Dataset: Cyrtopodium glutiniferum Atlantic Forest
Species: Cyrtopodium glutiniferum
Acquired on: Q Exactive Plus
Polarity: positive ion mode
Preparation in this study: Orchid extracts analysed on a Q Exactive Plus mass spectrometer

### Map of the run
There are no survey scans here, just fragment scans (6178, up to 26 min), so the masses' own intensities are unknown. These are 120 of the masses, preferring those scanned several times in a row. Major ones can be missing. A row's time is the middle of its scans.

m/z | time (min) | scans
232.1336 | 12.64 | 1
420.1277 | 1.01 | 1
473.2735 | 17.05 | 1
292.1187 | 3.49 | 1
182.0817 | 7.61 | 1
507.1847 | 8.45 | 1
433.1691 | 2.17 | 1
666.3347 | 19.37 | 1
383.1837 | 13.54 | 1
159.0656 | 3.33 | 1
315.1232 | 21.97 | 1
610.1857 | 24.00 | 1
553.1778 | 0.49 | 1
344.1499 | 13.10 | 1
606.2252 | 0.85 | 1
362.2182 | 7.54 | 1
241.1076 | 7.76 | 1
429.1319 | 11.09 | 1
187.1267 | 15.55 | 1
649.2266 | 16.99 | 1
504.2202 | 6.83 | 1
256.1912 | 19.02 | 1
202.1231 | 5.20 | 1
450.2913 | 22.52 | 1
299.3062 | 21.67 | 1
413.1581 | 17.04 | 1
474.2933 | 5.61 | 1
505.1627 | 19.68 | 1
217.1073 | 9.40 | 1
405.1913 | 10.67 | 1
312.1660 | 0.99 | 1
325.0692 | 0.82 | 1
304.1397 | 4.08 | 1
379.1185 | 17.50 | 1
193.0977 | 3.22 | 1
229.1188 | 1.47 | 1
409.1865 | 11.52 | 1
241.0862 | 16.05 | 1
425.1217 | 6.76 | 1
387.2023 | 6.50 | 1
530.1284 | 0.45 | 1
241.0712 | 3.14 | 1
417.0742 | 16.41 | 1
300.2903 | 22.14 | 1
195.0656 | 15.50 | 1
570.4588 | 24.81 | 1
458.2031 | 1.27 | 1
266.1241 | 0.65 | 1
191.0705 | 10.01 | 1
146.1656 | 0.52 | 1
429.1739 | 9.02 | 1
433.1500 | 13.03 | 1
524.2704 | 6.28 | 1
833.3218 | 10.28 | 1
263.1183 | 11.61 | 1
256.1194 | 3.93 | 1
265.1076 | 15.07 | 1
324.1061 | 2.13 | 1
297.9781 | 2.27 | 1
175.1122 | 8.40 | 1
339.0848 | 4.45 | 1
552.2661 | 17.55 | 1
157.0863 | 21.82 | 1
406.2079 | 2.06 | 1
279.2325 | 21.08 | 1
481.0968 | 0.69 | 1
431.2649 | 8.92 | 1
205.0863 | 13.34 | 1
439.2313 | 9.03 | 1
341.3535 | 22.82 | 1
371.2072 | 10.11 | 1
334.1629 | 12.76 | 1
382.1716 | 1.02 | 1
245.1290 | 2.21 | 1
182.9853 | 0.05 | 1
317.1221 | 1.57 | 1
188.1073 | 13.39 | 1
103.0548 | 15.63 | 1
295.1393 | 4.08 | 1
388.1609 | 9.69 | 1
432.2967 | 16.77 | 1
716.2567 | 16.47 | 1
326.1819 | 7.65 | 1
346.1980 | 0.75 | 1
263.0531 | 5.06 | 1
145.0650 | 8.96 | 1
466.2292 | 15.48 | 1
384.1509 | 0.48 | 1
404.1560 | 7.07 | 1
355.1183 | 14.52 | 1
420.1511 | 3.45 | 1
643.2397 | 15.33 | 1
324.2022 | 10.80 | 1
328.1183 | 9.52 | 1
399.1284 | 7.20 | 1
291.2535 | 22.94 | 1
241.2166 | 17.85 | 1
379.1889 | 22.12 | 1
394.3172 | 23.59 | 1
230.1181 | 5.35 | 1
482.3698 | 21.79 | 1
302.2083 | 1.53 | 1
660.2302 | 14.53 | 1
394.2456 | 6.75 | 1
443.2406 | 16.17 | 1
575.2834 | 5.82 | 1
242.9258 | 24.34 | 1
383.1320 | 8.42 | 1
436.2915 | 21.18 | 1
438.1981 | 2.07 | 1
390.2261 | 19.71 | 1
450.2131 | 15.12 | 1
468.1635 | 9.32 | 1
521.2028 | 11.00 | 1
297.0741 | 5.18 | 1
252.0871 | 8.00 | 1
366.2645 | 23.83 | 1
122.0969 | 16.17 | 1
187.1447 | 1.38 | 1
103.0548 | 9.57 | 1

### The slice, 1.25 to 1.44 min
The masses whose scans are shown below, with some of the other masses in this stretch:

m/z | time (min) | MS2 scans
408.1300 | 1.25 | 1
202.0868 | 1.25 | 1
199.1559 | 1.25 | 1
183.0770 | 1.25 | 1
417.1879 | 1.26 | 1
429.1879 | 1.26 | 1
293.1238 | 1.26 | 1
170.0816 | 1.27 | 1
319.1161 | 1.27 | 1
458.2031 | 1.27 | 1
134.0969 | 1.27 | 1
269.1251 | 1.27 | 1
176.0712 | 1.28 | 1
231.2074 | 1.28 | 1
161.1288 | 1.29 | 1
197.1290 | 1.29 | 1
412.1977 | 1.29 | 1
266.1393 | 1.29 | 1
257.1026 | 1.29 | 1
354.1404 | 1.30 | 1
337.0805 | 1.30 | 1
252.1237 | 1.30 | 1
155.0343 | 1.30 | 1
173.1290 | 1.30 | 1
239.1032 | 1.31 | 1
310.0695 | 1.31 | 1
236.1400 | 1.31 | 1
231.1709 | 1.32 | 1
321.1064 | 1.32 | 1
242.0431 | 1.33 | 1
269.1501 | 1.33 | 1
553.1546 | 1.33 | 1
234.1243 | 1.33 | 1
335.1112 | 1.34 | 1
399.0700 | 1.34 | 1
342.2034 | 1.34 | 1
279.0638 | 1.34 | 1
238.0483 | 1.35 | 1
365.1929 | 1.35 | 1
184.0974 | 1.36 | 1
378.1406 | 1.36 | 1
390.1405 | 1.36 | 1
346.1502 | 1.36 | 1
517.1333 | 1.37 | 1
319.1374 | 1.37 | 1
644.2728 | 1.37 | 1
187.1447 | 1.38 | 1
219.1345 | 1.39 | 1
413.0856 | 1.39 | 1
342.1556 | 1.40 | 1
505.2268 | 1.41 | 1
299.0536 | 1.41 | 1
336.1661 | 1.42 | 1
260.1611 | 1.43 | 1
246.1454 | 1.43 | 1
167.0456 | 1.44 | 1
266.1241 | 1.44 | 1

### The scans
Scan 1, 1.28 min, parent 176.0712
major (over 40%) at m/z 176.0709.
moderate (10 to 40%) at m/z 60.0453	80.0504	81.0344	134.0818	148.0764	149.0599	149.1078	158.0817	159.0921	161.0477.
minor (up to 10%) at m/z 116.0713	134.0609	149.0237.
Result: Likely formula C10H9NO2 ([M+H]+, ion C10H10NO2+). Estimated probability 0.79.
Peak formulas, by exact mass:
60.0453: C2H6NO+ (C8H4O lost)
80.0504: C5H6N+ (C5H4O2 lost)
81.0344: C5H5O+ (C5H5NO lost)
134.0609: C8H8NO+ (C2H2O lost)
148.0764: C9H10NO+ (CO lost)
149.0599: C9H9O2+ (HCN lost)
161.0477: C9H7NO2+•
176.0709: C10H10NO2+ (precursor)

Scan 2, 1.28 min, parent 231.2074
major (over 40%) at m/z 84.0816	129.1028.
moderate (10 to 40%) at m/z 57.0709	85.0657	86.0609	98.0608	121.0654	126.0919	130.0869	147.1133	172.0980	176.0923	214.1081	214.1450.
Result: Tentative composition C12H27N2O2+. This spectrum alone may not be enough to confirm it. Estimated probability 0.82.
Peak formulas, by exact mass:
57.0709: C4H9+ (C8H18N2O2 lost)
84.0816: C5H10N+ (C7H17NO2 lost)
85.0657: C5H9O+ (C7H18N2O lost)
86.0609: C4H8NO+ (C8H19NO lost)
98.0608: C5H8NO+
121.0654: C8H9O+
126.0919: C7H12NO+
129.1028: C6H13N2O+ (C6H14O lost)
130.0869: C6H12NO2+ (C6H15N lost)
147.1133: C6H15N2O2+ (C6H12 lost)
Ranked candidates for C12H26N2O2 [M+H]+:
2-amino-6-(dipropylamino)hexanoic acid, CCCN(CCC)CCCCC(N)C(=O)O, p=0.15
2-amino-6-(hexylamino)hexanoic acid, CCCCCCNCCCCC(N)C(=O)O, p=0.14
something else, p=0.71

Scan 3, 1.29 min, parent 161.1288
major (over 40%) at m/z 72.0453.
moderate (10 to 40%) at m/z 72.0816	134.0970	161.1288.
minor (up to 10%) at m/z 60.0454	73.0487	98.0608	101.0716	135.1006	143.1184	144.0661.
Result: Ion formula C7H17N2O2+; adduct and structure open. Estimated probability 1.00. Likely class: Organic carbonic acids and derivatives.
Peak formulas, by exact mass:
72.0453: C3H6NO+ (C4H11NO lost)
72.0816: C4H10N+ (C3H7NO2 lost)
98.0608: C5H8NO+
143.1184: C7H15N2O+ (H2O lost)
161.1288: C7H17N2O2+ (precursor)

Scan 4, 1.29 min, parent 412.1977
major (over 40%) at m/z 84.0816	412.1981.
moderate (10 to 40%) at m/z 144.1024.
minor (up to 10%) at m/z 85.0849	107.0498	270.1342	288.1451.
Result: Tentative composition C20H30NO8+. Estimated probability 0.85.
Peak formulas, by exact mass:
84.0816: C5H10N+
107.0498: C7H7O+
144.1024: C7H14NO2+
288.1451: C13H22NO6+ (C7H8O2 lost)
412.1981: C20H30NO8+ (precursor)

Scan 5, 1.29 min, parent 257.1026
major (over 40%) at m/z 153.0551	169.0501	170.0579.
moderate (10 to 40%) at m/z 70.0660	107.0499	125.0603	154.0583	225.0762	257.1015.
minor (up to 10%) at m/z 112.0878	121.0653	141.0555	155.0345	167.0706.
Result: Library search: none. No formula scored well. Precursor loses CH4O to 225.0762, C5H8O4 to 125.0603. By mass alone: 155.0345 C7H7O4+, 153.0551 C8H9O3+, 141.0555 C7H9O3+, 125.0603 C7H9O2+, 121.0653 C8H9O+, 112.0878 C5H10N3+, 107.0499 C7H7O+, 70.0660 C4H8N+.

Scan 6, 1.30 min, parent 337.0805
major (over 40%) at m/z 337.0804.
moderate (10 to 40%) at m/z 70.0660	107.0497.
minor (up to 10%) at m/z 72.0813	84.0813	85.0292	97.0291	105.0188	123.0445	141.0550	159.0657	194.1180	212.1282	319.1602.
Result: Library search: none. No formula scored well. By mass alone: 141.0550 C7H9O3+, 123.0445 C7H7O2+, 107.0497 C7H7O+, 105.0188 C3H5O4+, 97.0291 C5H5O2+, 85.0292 C4H5O2+, 84.0813 C5H10N+, 72.0813 C4H10N+.

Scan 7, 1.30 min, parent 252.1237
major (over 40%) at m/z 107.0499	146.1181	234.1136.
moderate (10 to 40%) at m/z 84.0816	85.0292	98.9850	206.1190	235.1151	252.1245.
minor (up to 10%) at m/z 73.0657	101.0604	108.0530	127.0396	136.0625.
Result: Likely formula C13H17NO4 ([M+H]+, ion C13H18NO4+). Estimated probability 0.84.
Peak formulas, by exact mass:
73.0657: C4H9O+ (C9H9NO3 lost)
84.0816: C5H10N+ (C8H8O4 lost)
85.0292: C4H5O2+ (C9H13NO2 lost)
101.0604: C5H9O2+ (C8H9NO2 lost)
107.0499: C7H7O+ (C6H11NO3 lost)
127.0396: C6H7O3+ (C7H11NO lost)
206.1190: C12H16NO2+ (CH2O2 lost)
234.1136: C13H16NO3+ (H2O lost)
252.1245: C13H18NO4+ (precursor)

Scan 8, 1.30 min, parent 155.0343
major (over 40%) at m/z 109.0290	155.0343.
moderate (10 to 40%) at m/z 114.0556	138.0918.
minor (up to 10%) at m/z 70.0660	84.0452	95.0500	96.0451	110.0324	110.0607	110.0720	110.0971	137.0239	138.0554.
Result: Likely formula C7H6O4 ([M+H]+, ion C7H7O4+). Estimated probability 0.94.
Peak formulas, by exact mass:
109.0290: C6H5O2+ (CH2O2 lost)
137.0239: C7H5O3+ (H2O lost)
155.0343: C7H7O4+ (precursor)

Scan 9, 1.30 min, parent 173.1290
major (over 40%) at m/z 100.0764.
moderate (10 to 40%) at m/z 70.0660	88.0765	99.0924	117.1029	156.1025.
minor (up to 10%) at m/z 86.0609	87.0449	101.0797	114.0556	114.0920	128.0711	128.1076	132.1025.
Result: Likely formula C8H16N2O2 ([M+H]+, ion C8H17N2O2+). Estimated probability 0.84.
Peak formulas, by exact mass:
70.0660: C4H8N+ (C4H9NO2 lost)
86.0609: C4H8NO+ (C4H9NO lost)
87.0449: C4H7O2+ (C4H10N2 lost)
88.0765: C4H10NO+ (C4H7NO lost)
99.0924: C5H11N2+ (C3H6O2 lost)
100.0764: C5H10NO+ (C3H7NO lost)
114.0556: C5H8NO2+ (C3H9N lost)
114.0920: C6H12NO+ (C2H5NO lost)
117.1029: C5H13N2O+ (C3H4O lost)
128.0711: C6H10NO2+ (C2H7N lost)
128.1076: C7H14NO+ (CH3NO lost)
132.1025: C6H14NO2+ (C2H3N lost)
156.1025: C8H14NO2+ (NH3 lost)
Ranked candidates for C8H16N2O2 [M+H]+:
N-[2-(propanoylamino)ethyl]propanamide, CCC(=O)NCCNC(=O)CC, p=0.06
CCC(=O)NCCCCNC=O (in silico), p=0.04
something else, p=0.90

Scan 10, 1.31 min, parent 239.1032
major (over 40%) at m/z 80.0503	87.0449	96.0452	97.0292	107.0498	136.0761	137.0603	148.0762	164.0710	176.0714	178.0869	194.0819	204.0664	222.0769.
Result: Ion formula C11H15N2O4+; adduct and structure open. Estimated probability 0.99.
Peak formulas, by exact mass:
80.0503: C5H6N+ (C6H9NO4 lost)
87.0449: C4H7O2+ (C7H8N2O2 lost)
96.0452: C5H6NO+ (C6H9NO3 lost)
97.0292: C5H5O2+ (C6H10N2O2 lost)
107.0498: C7H7O+ (C4H8N2O3 lost)
136.0761: C8H10NO+ (C3H5NO3 lost)
137.0603: C8H9O2+ (C3H6N2O2 lost)
148.0762: C9H10NO+ (C2H5NO3 lost)
164.0710: C9H10NO2+ (C2H5NO2 lost)
176.0714: C10H10NO2+ (CH5NO2 lost)
178.0869: C10H12NO2+ (CH3NO2 lost)
194.0819: C10H12NO3+ (CH3NO lost)
204.0664: C11H10NO3+ (H2O + NH3 lost)
222.0769: C11H12NO4+ (NH3 lost)

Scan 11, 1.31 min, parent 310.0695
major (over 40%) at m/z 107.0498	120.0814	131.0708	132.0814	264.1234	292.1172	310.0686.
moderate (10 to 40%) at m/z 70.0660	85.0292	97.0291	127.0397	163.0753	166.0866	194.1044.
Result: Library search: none. No formula scored well. By mass alone: 132.0814 C9H10N+, 131.0708 C6H11O3+, 127.0397 C6H7O3+, 120.0814 C8H10N+, 107.0498 C7H7O+, 97.0291 C5H5O2+, 85.0292 C4H5O2+.

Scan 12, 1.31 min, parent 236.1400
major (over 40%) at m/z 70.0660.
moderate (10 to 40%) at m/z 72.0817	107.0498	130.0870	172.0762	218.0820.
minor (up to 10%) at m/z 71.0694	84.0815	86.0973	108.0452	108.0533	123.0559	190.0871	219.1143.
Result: Ion formula C12H18N3O2+; adduct and structure open. Estimated probability 0.99.
Peak formulas, by exact mass:
70.0660: C4H8N+ (C8H10N2O2 lost)
72.0817: C4H10N+ (C8H8N2O2 lost)
84.0815: C5H10N+ (C7H8N2O2 lost)
86.0973: C5H12N+ (C7H6N2O2 lost)
107.0498: C7H7O+ (C5H11N3O lost)
108.0452: C6H6NO+ (C6H12N2O lost)
123.0559: C6H7N2O+ (C6H11NO lost)
130.0870: C6H12NO2+ (C6H6N2 lost)
172.0762: C11H10NO+
190.0871: C11H12NO2+ (CH6N2 lost)
219.1143: C12H15N2O2+ (NH3 lost)

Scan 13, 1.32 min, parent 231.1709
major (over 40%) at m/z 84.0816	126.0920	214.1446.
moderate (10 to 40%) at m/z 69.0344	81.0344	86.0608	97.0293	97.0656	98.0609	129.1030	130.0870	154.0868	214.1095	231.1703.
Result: Likely formula C11H22N2O3 ([M+H]+, ion C11H23N2O3+). Estimated probability 0.79.
Peak formulas, by exact mass:
69.0344: C4H5O+ (C7H18N2O2 lost)
81.0344: C5H5O+
84.0816: C5H10N+ (C6H13NO3 lost)
86.0608: C4H8NO+ (C7H15NO2 lost)
97.0293: C5H5O2+
97.0656: C6H9O+ (C5H14N2O2 lost)
98.0609: C5H8NO+ (C6H15NO2 lost)
126.0920: C7H12NO+ (C4H11NO2 lost)
129.1030: C6H13N2O+ (C5H10O2 lost)
130.0870: C6H12NO2+ (C5H11NO lost)
154.0868: C8H12NO2+
214.1446: C11H20NO3+ (NH3 lost)
231.1703: C11H23N2O3+ (precursor)
Ranked candidates for C11H22N2O3 [M+H]+:
6-amino-2-(3-methylbutanoylamino)hexanoic acid, CC(C)CC(=O)NC(CCCCN)C(=O)O, p=0.18
6-amino-2-(2-methylbutanoylamino)hexanoic acid, CCC(C)C(=O)NC(CCCCN)C(=O)O, p=0.09
Lys-C5:0, CCCCC(=O)NC(CCCCN)C(=O)O (in silico), p=0.03
something else, p=0.70

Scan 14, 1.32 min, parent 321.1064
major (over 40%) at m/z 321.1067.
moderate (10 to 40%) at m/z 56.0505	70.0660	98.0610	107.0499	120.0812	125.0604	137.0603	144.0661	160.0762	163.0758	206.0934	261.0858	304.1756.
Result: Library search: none. No formula scored well. Precursor loses C2H4O2 to 261.0858. By mass alone: 160.0762 C10H10NO+, 144.0661 C6H10NO3+, 125.0604 C7H9O2+, 120.0812 C8H10N+, 107.0499 C7H7O+, 98.0610 C5H8NO+.

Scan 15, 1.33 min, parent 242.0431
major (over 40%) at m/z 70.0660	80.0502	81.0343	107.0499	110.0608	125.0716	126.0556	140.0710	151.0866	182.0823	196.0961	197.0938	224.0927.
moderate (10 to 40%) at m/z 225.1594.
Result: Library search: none. No formula scored well. By mass alone: 125.0716 C6H9N2O+, 107.0499 C7H7O+, 81.0343 C5H5O+, 80.0502 C5H6N+, 70.0660 C4H8N+.

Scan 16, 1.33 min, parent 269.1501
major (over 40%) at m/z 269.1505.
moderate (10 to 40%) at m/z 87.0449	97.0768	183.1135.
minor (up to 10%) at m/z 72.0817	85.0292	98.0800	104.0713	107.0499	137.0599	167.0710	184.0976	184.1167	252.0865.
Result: Elutes with scan 7, and the two masses fit one molecule, C13H17NO4, as [M+H]+ there and [M+NH4]+ here. The ion is then C13H21N2O4+.
Peak formulas, by exact mass:
72.0817: C4H10N+ (C9H11NO4 lost)
85.0292: C4H5O2+ (C9H16N2O2 lost)
87.0449: C4H7O2+ (C9H14N2O2 lost)
97.0768: C5H9N2+ (C8H12O4 lost)
104.0713: C4H10NO2+ (C9H11NO2 lost)
107.0499: C7H7O+ (C6H14N2O3 lost)
137.0599: C8H9O2+ (C5H12N2O2 lost)
167.0710: C9H11O3+ (C4H10N2O lost)
183.1135: C9H15N2O2+ (C4H6O2 lost)
184.0976: C9H14NO3+ (C4H7NO lost)
269.1505: C13H21N2O4+ (precursor)

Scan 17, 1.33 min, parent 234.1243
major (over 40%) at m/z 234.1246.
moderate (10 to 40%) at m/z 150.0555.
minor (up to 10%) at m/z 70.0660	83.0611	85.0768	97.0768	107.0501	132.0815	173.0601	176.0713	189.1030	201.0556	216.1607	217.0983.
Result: Tentative composition C12H16N3O2+. Estimated probability 0.79.
Peak formulas, by exact mass:
70.0660: C4H8N+ (C8H8N2O2 lost)
83.0611: C4H7N2+ (C8H9NO2 lost)
85.0768: C4H9N2+ (C8H7NO2 lost)
97.0768: C5H9N2+ (C7H7NO2 lost)
107.0501: C7H7O+ (C5H9N3O lost)
132.0815: C9H10N+ (C3H6N2O2 lost)
150.0555: C8H8NO2+ (C4H8N2 lost)
173.0601: C11H9O2+ (CH7N3 lost)
176.0713: C10H10NO2+ (C2H6N2 lost)
189.1030: C11H13N2O+ (CH3NO lost)
217.0983: C12H13N2O2+ (NH3 lost)
234.1246: C12H16N3O2+ (precursor)

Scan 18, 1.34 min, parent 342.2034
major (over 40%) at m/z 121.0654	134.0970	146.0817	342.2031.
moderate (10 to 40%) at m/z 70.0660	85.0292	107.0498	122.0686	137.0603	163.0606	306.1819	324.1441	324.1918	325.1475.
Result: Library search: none. Candidate ion formulas, none certain: C16H28N3O5+ 0.84. The first would be C16H27N3O5 as [M+H]+. Assuming C16H28N3O5+: peaks explained: 163.0606 C6H11O5+, 146.0817 C6H12NO3+, 137.0603 C8H9O2+, 134.0970 C9H12N+, 121.0654 C8H9O+, 107.0498 C7H7O+, 85.0292 C4H5O2+, 70.0660 C4H8N+.

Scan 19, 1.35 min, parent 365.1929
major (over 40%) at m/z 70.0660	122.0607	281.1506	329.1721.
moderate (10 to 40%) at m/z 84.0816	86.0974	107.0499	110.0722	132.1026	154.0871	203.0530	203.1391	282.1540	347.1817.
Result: Likely formula C15H28N2O8 ([M+H]+, ion C15H29N2O8+). Estimated probability 0.95. Likely class: Carboxylic acids and derivatives.
Peak formulas, by exact mass:
70.0660: C4H8N+
84.0816: C5H10N+
86.0974: C5H12N+
107.0499: C7H7O+
122.0607: C7H8NO+
132.1026: C6H14NO2+
154.0871: C8H12NO2+
203.0530: C3H11N2O8+ (C12H18 lost)
281.1506: C14H21N2O4+
329.1721: C15H25N2O6+ (2 H2O lost)

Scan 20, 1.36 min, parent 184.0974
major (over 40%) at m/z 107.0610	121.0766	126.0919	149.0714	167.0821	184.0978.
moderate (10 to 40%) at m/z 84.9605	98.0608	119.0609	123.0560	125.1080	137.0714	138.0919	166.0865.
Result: Ion formula C9H14NO3+; adduct and structure open. This scan alone may not settle the call. Much of the strong signal is not assigned to this ion.

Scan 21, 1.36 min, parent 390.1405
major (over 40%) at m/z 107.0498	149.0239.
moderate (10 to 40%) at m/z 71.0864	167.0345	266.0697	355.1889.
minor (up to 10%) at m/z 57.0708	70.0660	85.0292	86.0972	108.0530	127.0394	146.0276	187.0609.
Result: Likely formula C16H20O10 ([M+NH4]+, ion C16H24NO10+). Estimated probability 0.95.
Peak formulas, by exact mass:
57.0708: C4H9+
71.0864: C5H11+
85.0292: C4H5O2+
107.0498: C7H7O+
127.0394: C6H7O3+
149.0239: C8H5O3+
167.0345: C8H7O4+
187.0609: C8H11O5+
Ranked candidates for C16H20O10 [M+NH4]+:
O=C(O)CC(=O)OCC1OC(Oc2ccccc2CO)C(O)C(O)C1O (in silico), p=0.14
something else, p=0.86

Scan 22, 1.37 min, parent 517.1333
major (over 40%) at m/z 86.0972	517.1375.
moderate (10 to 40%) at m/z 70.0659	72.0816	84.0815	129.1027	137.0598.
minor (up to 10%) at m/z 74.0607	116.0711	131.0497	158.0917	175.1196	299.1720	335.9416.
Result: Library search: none. Candidate ion formulas, none certain: C19H26N4O11P+ 0.10. By mass alone: 129.1027 C6H13N2O+, 116.0711 C5H10NO2+, 86.0972 C5H12N+, 84.0815 C5H10N+, 74.0607 C3H8NO+, 72.0816 C4H10N+, 70.0659 C4H8N+.

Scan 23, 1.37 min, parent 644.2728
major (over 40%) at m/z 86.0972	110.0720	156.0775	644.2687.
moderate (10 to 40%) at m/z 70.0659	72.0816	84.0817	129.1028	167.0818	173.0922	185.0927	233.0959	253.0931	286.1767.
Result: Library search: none. No formula scored well. By mass alone: 156.0775 C6H10N3O2+, 129.1028 C6H13N2O+, 110.0720 C5H8N3+, 86.0972 C5H12N+, 84.0817 C5H10N+, 72.0816 C4H10N+, 70.0659 C4H8N+.

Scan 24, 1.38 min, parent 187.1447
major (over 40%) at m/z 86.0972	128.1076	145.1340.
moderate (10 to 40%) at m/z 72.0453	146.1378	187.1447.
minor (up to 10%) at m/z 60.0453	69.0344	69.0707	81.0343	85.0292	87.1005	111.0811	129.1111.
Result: Likely formula C9H18N2O2 ([M+H]+, ion C9H19N2O2+). Estimated probability 0.98. Likely class: Carboxylic acids and derivatives.
Peak formulas, by exact mass:
60.0453: C2H6NO+ (C7H13NO lost)
69.0344: C4H5O+ (C5H14N2O lost)
69.0707: C5H9+ (C4H10N2O2 lost)
72.0453: C3H6NO+ (C6H13NO lost)
81.0343: C5H5O+
85.0292: C4H5O2+ (C5H14N2 lost)
86.0972: C5H12N+ (C4H7NO2 lost)
111.0811: C7H11O+ (C2H8N2O lost)
128.1076: C7H14NO+ (C2H5NO lost)
145.1340: C7H17N2O+ (C2H2O lost)
187.1447: C9H19N2O2+ (precursor)

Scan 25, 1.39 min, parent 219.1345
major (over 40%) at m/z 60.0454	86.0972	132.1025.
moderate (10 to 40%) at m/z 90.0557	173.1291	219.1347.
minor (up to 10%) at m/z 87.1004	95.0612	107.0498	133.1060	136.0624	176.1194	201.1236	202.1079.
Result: Neutral formula C9H18N2O4 ([M+H]+); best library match Serylleucine, SMILES CC(C)CC(NC(=O)C(N)CO)C(=O)O. Regioisomers cannot be ruled out by MS2. Compound class: Carboxylic acids and derivatives.
Peak formulas, by exact mass:
60.0454: C2H6NO+ (C7H13NO3 lost)
86.0972: C5H12N+ (C4H7NO4 lost)
90.0557: C3H8NO2+ (C6H11NO2 lost)
132.1025: C6H14NO2+ (C3H5NO2 lost)
173.1291: C8H17N2O2+ (CH2O2 lost)
201.1236: C9H17N2O3+ (H2O lost)
202.1079: C9H16NO4+ (NH3 lost)
219.1347: C9H19N2O4+ (precursor)

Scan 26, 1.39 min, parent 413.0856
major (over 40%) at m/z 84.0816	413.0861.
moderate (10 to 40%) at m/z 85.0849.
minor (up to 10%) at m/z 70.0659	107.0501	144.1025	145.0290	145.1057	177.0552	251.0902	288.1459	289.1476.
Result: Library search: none. No formula scored well. By mass alone: 144.1025 C7H14NO2+, 107.0501 C7H7O+, 84.0816 C5H10N+, 70.0659 C4H8N+.

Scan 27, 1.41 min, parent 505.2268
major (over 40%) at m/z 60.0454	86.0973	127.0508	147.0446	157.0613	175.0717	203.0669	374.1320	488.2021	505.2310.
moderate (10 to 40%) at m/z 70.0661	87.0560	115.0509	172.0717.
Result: Likely formula C19H32N6O10 ([M+H]+, ion C19H33N6O10+). Estimated probability 0.99. Likely class: Polypeptides.
Peak formulas, by exact mass:
60.0454: C2H6NO+
70.0661: C4H8N+
86.0973: C5H12N+
87.0560: C3H7N2O+
115.0509: C4H7N2O2+
127.0508: C5H7N2O2+
147.0446: C9H7O2+
157.0613: C6H9N2O3+
172.0717: C6H10N3O3+
175.0717: C6H11N2O4+
203.0669: C7H11N2O5+
374.1320: C13H20N5O8+ (C6H13NO2 lost)
488.2021: C19H30N5O10+ (NH3 lost)
505.2310: C19H33N6O10+ (precursor)

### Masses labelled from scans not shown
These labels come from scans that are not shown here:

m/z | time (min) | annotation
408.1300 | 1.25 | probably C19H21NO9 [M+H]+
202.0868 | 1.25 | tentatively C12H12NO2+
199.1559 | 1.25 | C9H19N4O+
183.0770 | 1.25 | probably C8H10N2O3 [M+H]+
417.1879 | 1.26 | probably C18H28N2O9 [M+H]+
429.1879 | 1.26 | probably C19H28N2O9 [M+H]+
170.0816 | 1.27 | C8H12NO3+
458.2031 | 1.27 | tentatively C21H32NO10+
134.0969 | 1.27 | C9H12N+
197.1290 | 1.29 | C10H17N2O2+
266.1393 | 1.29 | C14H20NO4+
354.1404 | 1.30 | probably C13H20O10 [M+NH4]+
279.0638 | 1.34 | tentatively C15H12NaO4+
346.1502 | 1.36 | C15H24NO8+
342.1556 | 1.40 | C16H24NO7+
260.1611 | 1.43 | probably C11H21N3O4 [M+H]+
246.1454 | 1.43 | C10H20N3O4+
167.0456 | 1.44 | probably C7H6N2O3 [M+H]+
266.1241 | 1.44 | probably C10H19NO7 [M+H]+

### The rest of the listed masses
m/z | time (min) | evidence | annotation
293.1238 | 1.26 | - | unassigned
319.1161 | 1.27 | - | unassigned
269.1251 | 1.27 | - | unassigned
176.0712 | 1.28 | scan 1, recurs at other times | probably C10H9NO2 [M+H]+ (perhaps background, or a peak's tail)
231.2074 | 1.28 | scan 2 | tentatively C12H27N2O2+
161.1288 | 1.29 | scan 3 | C7H17N2O2+
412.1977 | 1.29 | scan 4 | tentatively C20H30NO8+
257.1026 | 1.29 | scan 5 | unassigned
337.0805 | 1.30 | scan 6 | unassigned
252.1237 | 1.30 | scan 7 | probably C13H17NO4 [M+H]+
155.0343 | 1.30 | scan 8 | probably C7H6O4 [M+H]+
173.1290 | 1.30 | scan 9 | probably C8H16N2O2 [M+H]+
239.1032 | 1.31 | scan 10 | C11H15N2O4+
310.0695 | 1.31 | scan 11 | unassigned
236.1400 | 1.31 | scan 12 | C12H18N3O2+
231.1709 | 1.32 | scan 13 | probably C11H22N2O3 [M+H]+
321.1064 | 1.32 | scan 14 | unassigned
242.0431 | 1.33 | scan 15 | unassigned
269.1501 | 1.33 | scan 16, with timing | probably [M+NH4]+ of the molecule that gives 252.1237 (C13H17NO4)
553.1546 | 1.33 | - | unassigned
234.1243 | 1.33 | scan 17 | tentatively C12H16N3O2+
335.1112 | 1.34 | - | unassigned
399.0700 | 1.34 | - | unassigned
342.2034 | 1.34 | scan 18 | unassigned
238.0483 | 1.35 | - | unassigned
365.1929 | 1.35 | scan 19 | probably C15H28N2O8 [M+H]+
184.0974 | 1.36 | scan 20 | probably C9H14NO3+ (the spectrum may be mixed)
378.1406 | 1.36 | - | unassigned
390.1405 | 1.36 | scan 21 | probably C16H20O10 [M+NH4]+
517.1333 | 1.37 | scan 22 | unassigned
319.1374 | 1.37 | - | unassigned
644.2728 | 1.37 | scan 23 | unassigned
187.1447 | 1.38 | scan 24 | probably C9H18N2O2 [M+H]+
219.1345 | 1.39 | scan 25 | putatively Serylleucine or an isomer, C9H18N2O4 [M+H]+
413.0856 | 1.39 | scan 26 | unassigned
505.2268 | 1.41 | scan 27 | probably C19H32N6O10 [M+H]+
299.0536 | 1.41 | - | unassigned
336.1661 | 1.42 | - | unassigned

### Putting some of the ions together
- At 1.30 min, 2 masses probably come from one molecule, C13H17NO4: 252.1237 [M+H]+ and 269.1501 [M+NH4]+.